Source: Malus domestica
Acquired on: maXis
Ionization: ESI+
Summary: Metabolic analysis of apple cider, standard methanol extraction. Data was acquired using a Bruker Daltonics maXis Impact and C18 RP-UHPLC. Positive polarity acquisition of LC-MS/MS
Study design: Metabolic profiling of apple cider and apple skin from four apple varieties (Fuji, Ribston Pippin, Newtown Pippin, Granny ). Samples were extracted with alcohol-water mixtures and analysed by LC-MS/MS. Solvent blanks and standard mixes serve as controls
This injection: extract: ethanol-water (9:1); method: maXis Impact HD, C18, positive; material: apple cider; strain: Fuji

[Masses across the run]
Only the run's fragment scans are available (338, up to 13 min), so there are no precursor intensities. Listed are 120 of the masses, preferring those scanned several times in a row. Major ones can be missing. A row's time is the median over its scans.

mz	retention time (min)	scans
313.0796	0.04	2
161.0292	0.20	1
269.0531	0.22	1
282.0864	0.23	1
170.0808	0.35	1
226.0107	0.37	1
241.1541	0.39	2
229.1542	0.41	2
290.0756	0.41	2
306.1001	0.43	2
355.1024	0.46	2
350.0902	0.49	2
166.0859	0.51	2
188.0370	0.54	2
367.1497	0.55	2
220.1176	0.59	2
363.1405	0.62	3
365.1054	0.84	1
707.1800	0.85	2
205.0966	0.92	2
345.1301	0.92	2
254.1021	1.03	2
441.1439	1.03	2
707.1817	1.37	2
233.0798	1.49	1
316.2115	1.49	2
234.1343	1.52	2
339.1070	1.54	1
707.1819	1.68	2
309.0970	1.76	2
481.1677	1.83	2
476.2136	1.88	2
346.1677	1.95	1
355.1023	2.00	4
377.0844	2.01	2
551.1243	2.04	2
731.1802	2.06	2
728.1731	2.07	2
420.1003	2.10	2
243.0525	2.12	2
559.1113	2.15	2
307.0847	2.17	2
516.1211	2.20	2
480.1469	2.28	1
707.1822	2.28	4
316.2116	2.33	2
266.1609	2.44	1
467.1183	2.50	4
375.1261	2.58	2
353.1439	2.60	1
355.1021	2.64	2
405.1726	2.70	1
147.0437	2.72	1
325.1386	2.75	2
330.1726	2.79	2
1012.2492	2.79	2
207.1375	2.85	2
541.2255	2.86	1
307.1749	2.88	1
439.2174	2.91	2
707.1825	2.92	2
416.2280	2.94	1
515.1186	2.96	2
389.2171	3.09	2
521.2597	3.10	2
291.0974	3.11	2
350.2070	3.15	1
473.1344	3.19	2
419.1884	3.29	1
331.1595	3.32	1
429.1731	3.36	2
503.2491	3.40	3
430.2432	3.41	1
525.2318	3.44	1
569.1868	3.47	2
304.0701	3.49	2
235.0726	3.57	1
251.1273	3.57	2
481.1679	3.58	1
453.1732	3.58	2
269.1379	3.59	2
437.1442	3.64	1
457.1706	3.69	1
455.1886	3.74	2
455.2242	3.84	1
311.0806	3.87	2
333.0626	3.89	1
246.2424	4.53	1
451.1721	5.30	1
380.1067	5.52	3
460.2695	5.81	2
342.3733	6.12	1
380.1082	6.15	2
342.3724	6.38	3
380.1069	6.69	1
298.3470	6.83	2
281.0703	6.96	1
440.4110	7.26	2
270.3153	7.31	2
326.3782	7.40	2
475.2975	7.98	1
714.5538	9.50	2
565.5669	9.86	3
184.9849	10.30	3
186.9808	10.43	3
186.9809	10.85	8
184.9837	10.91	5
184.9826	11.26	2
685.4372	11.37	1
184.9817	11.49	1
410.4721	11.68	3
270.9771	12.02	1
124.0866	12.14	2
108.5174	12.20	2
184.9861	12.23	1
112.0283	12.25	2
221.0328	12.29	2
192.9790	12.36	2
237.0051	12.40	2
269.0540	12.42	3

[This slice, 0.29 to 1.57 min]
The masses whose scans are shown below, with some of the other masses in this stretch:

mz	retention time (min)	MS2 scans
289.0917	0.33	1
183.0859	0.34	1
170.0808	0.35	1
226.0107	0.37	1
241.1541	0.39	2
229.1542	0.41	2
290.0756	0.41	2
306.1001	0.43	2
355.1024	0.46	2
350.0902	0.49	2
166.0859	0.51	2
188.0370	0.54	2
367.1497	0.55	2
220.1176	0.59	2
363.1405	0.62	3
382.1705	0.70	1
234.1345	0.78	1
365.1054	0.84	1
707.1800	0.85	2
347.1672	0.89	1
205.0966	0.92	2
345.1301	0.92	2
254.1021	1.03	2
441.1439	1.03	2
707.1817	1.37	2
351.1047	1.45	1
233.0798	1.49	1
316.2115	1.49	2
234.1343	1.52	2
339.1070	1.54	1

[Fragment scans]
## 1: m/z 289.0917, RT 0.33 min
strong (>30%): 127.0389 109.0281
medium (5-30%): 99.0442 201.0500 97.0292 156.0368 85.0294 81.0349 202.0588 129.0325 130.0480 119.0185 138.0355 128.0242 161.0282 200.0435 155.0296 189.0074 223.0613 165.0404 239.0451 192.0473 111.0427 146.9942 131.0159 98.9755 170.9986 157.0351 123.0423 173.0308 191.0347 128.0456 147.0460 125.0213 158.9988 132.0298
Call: Ion formula C12H17O8+; adduct and structure open. Confidence 0.99.
Fragment ions: 129.0325 C9H5O+; 127.0389 C6H7O3+; 109.0281 C6H5O2+; 99.0442 C5H7O2+

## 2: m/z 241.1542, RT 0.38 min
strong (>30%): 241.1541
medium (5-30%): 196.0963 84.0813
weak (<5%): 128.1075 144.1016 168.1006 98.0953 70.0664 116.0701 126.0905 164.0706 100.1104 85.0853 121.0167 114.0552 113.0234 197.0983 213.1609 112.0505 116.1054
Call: Ion formula C12H21N2O3+; adduct and structure open. Confidence 0.95.
Fragment ions: 241.1541 C12H21N2O3+ precursor; 196.0963 C10H14NO3+; 168.1006 C9H14NO2+; 164.0706 C9H10NO2+; 144.1016 C7H14NO2+; 128.1075 C7H14NO+; 126.0905 C7H12NO+; 116.0701 C5H10NO2+; 114.0552 C5H8NO2+; 113.0234 C5H5O3+; 98.0953 C6H12N+; 84.0813 C5H10N+

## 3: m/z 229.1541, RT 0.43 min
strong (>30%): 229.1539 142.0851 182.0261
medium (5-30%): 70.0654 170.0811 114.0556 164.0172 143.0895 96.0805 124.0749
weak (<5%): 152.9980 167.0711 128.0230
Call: [M]+ of C11H21N2O3; best candidate, uncertain: Tmap, CC(C(=O)N1CCCC1C(=O)[O-])[N+](C)(C)C. Confidence 0.64.
Chance of each structure for C11H20N2O3 [M]+: 64% Tmap, CC(C(=O)N1CCCC1C(=O)[O-])[N+](C)(C)C; 36% other
Fragment ions: 229.1539 C11H21N2O3+ precursor; 170.0811 C8H12NO3+; 142.0851 C7H12NO2+; 124.0749 C7H10NO+; 114.0556 C5H8NO2+; 96.0805 C6H10N+; 70.0654 C4H8N+

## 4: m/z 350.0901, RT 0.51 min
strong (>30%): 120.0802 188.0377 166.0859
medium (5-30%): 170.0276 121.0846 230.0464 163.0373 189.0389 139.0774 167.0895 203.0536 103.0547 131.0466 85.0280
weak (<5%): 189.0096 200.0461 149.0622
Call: Likely formula C13H19NO8S ([M+H]+, ion C13H20NO8S+). This scan alone may not settle the call. Confidence 0.79.
Fragment ions: 203.0536 C8H11O6+; 188.0377 C7H10NO3S+; 170.0276 C7H8NO2S+; 166.0859 C9H12NO2+; 149.0622 C6H13O2S+; 120.0802 C8H10N+; 103.0547 C8H7+; 85.0280 C4H5O2+

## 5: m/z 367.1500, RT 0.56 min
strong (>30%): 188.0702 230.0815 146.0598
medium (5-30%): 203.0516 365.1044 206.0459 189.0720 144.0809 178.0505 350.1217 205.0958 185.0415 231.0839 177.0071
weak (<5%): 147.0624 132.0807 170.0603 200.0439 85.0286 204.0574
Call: Likely formula C17H22N2O7 ([M+H]+, ion C17H23N2O7+). Confidence 0.95.
Chance of each structure for C17H22N2O7 [M+H]+: 29% Tryptophan 2-C-mannoside, NC(Cc1c(C2OC(CO)C(O)C(O)C2O)[nH]c2ccccc12)C(=O)O; 9% 1-beta-D-Glucopyranosyl-L-tryptophan, NC(Cc1cn(C2OC(CO)C(O)C(O)C2O)c2ccccc12)C(=O)O; 4% NC(Cc1c[nH]c2ccccc12)C(=O)OC1C(O)OC(CO)C(O)C1O; 58% other
Fragment ions: 350.1217 C17H20NO7+; 230.0815 C13H12NO3+; 205.0958 C11H13N2O2+; 188.0702 C11H10NO2+; 170.0603 C11H8NO+; 146.0598 C9H8NO+; 144.0809 C10H10N+; 132.0807 C9H10N+; 85.0286 C4H5O2+

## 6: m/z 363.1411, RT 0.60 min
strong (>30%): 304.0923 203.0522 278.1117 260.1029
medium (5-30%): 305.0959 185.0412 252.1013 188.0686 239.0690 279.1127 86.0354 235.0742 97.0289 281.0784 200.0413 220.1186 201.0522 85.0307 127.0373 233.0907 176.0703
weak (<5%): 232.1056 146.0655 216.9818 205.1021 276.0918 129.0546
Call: Small ions: 97.0289 C5H5O2+.

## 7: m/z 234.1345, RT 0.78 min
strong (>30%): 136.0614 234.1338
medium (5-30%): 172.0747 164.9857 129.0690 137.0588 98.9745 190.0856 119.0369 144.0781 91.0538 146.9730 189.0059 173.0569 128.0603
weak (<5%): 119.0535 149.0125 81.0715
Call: Likely formula C11H15N5O ([M+H]+, ion C11H16N5O+). Confidence 0.84. Likely class: Imidazopyrimidines.
Fragment ions: 234.1338 C11H16N5O+ precursor; 136.0614 C5H6N5+; 91.0538 C7H7+

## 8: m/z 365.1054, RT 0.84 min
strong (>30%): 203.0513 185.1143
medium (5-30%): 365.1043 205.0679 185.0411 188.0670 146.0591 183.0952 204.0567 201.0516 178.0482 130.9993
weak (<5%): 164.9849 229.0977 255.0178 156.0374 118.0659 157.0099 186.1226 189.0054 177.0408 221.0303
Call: Likely formula C12H22O11 ([M+Na]+, ion C12H22NaO11+). Confidence 0.80. Likely class: Organooxygen compounds.
Fragment ions: 365.1043 C12H22NaO11+ precursor; 205.0679 C6H14NaO6+; 203.0513 C6H12NaO6+; 185.1143 C8H18NaO3+; 185.0411 C6H10NaO5+; 157.0099 C4H6NaO5+

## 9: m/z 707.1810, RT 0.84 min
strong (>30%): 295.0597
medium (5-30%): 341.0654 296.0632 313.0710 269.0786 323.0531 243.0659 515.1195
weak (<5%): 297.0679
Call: Likely formula C32H34O18 ([M+H]+, ion C32H35O18+). Confidence 0.83. Likely class: Aryltetralin lignans.
Chance of each structure for C32H34O18 [M+H]+: 50% O=C(OC1CC(O)(C(=O)O)CC(O)C1O)C1=Cc2cc(O)c(O)cc2C(c2ccc(O)c(O)c2)C1C(=O)OC1CC(O)(C(=O)O)CC(O)C1O; 4% O=C(C=Cc1cc(O)c2c(c1)C(c1ccc(O)c(O)c1)C(C(=O)OC1CC(O)(C(=O)O)CC(O)C1O)O2)OC1CC(O)(C(=O)O)CC(O)C1O; 4% O=C(C=Cc1ccc(O)c2c1C(C(=O)OC1CC(O)(C(=O)O)CC(O)C1O)C(c1ccc(O)c(O)c1)O2)OC1CC(O)(C(=O)O)CC(O)C1O; 3% O=C(C=Cc1cc(O)c2c(c1)C(C(=O)OC1CC(O)(C(=O)O)CC(O)C1O)C(c1ccc(O)c(O)c1)O2)OC1CC(O)(C(=O)O)CC(O)C1O; 39% other
Fragment ions: 515.1195 C25H23O12+; 341.0654 C18H13O7+; 323.0531 C18H11O6+; 313.0710 C17H13O6+; 295.0597 C17H11O5+

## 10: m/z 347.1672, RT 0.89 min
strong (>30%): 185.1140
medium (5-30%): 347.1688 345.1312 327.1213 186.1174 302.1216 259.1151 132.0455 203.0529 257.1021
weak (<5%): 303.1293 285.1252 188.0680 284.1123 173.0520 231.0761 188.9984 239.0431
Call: Likely formula C14H28O8 ([M+Na]+, ion C14H28NaO8+). Confidence 0.91.
Chance of each structure for C14H28O8 [M+Na]+: 37% CCCCOCCOCCOC1OC(CO)C(O)C(O)C1O; 63% other
Fragment ions: 347.1688 C14H28NaO8+ precursor; 259.1151 C10H20NaO6+; 203.0529 C6H12NaO6+; 185.1140 C8H18NaO3+

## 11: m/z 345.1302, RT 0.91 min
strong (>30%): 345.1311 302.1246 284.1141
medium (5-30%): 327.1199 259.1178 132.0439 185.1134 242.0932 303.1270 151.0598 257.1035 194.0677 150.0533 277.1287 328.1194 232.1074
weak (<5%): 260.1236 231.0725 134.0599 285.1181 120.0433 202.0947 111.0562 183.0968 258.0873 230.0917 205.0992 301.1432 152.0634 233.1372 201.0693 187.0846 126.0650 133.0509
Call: Neutral losses: H2O to 327.1199, HNCO to 302.1246.

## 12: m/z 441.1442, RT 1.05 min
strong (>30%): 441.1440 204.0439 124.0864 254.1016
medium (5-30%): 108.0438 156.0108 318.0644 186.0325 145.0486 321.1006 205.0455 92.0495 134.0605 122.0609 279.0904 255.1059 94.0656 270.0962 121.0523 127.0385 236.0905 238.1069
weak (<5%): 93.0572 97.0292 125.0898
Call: [M+H]+ of C18H24N4O7S, probably Cc1cc(C)nc(NS(=O)(=O)c2ccc(NC3OC(CO)C(O)C(O)C3O)cc2)n1. Confidence 0.76.
Chance of each structure for C18H24N4O7S [M+H]+: 76% Cc1cc(C)nc(NS(=O)(=O)c2ccc(NC3OC(CO)C(O)C(O)C3O)cc2)n1; 24% other
Fragment ions: 441.1440 C18H25N4O7S+ precursor; 318.0644 C12H16NO7S+; 279.0904 C12H15N4O2S+; 270.0962 C12H16NO6+; 254.1016 C12H16NO5+; 238.1069 C12H16NO4+; 236.0905 C12H14NO4+; 156.0108 C6H6NO2S+; 145.0486 C6H9O4+; 134.0605 C8H8NO+; 127.0385 C6H7O3+; 124.0864 C6H10N3+; 108.0438 C6H6NO+; 97.0292 C5H5O2+; 94.0656 C6H8N+; 92.0495 C6H6N+

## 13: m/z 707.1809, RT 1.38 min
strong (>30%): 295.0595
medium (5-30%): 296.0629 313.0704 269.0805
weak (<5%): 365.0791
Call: [M+H]+ of C32H34O18; best candidate, uncertain: O=C(OC1CC(O)(C(=O)O)CC(O)C1O)C1=Cc2cc(O)c(O)cc2C(c2ccc(O)c(O)c2)C1C(=O)OC1CC(O)(C(=O)O)CC(O)C1O. Confidence 0.50.
Chance of each structure for C32H34O18 [M+H]+: 50% O=C(OC1CC(O)(C(=O)O)CC(O)C1O)C1=Cc2cc(O)c(O)cc2C(c2ccc(O)c(O)c2)C1C(=O)OC1CC(O)(C(=O)O)CC(O)C1O; 4% O=C(C=Cc1cc(O)c2c(c1)C(c1ccc(O)c(O)c1)C(C(=O)OC1CC(O)(C(=O)O)CC(O)C1O)O2)OC1CC(O)(C(=O)O)CC(O)C1O; 4% O=C(C=Cc1ccc(O)c2c1C(C(=O)OC1CC(O)(C(=O)O)CC(O)C1O)C(c1ccc(O)c(O)c1)O2)OC1CC(O)(C(=O)O)CC(O)C1O; 3% O=C(C=Cc1cc(O)c2c(c1)C(C(=O)OC1CC(O)(C(=O)O)CC(O)C1O)C(c1ccc(O)c(O)c1)O2)OC1CC(O)(C(=O)O)CC(O)C1O; 39% other
Fragment ions: 365.0791 C24H13O4+; 313.0704 C17H13O6+; 295.0595 C17H11O5+; 269.0805 C16H13O4+

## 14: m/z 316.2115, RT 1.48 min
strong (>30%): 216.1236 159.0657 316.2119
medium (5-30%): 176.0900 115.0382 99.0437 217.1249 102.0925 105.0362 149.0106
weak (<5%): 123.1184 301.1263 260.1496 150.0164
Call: Tentatively COC(=O)CCC(=O)OCCN1C(C)(C)CC(O)CC1(C)C or a related isomer (C16H29NO5, [M+H]+). This scan alone may not settle the call. Confidence 0.50.
Chance of each structure for C16H29NO5 [M+H]+: 32% COC(=O)CCC(=O)OCCN1C(C)(C)CC(O)CC1(C)C; 14% C=C(CC(=O)OC)OOCCN1C(C)(C)CC(O)CC1(C)C; 54% other
Fragment ions: 316.2119 C16H30NO5+ precursor; 260.1496 C12H22NO5+; 216.1236 C10H18NO4+; 159.0657 C7H11O4+; 115.0382 C5H7O3+; 99.0437 C5H7O2+

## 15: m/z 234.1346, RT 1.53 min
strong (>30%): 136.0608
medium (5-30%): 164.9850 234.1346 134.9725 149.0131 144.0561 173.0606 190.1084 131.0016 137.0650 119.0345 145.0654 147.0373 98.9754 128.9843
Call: No confident match or formula.

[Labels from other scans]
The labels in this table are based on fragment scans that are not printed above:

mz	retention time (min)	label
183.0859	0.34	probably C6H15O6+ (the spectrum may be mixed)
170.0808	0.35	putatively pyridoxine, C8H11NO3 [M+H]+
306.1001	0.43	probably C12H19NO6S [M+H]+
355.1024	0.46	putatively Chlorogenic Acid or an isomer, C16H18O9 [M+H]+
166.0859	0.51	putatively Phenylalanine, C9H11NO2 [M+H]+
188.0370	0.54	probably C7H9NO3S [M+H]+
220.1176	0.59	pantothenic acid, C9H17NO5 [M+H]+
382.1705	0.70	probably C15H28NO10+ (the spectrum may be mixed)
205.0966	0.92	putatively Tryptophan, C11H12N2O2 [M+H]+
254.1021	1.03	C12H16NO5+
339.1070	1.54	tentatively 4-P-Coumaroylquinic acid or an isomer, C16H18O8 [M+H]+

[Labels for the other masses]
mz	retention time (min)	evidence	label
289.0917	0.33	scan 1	C12H17O8+
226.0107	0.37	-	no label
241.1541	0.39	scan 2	C12H21N2O3+
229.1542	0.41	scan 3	tentatively Tmap, C11H21N2O3 [M]+
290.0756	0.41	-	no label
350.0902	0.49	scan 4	probably C13H19NO8S [M+H]+
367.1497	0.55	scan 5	probably C17H22N2O7 [M+H]+
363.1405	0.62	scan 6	no label
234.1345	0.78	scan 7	probably C11H15N5O [M+H]+
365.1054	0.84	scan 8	probably C12H22O11 [M+Na]+
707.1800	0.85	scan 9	probably C32H34O18 [M+H]+
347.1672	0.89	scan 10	probably C14H28O8 [M+Na]+
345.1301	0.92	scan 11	no label
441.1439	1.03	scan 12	likely Cc1cc(C)nc(NS(=O)(=O)c2ccc(NC3OC(CO)C(O)C(O)C3O)cc2)n1, C18H24N4O7S [M+H]+
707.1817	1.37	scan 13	tentatively O=C(OC1CC(O)(C(=O)O)CC(O)C1O)C1=Cc2cc(O)c(O)cc2C(c2ccc(O)c(O)c2)C1C(=O)OC1CC(O)(C(=O)O)CC(O)C1O, C32H34O18 [M+H]+
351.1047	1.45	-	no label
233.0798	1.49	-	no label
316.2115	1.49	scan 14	tentatively COC(=O)CCC(=O)OCCN1C(C)(C)CC(O)CC1(C)C or an isomer, C16H29NO5 [M+H]+, usually a lab contaminant
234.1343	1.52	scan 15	no label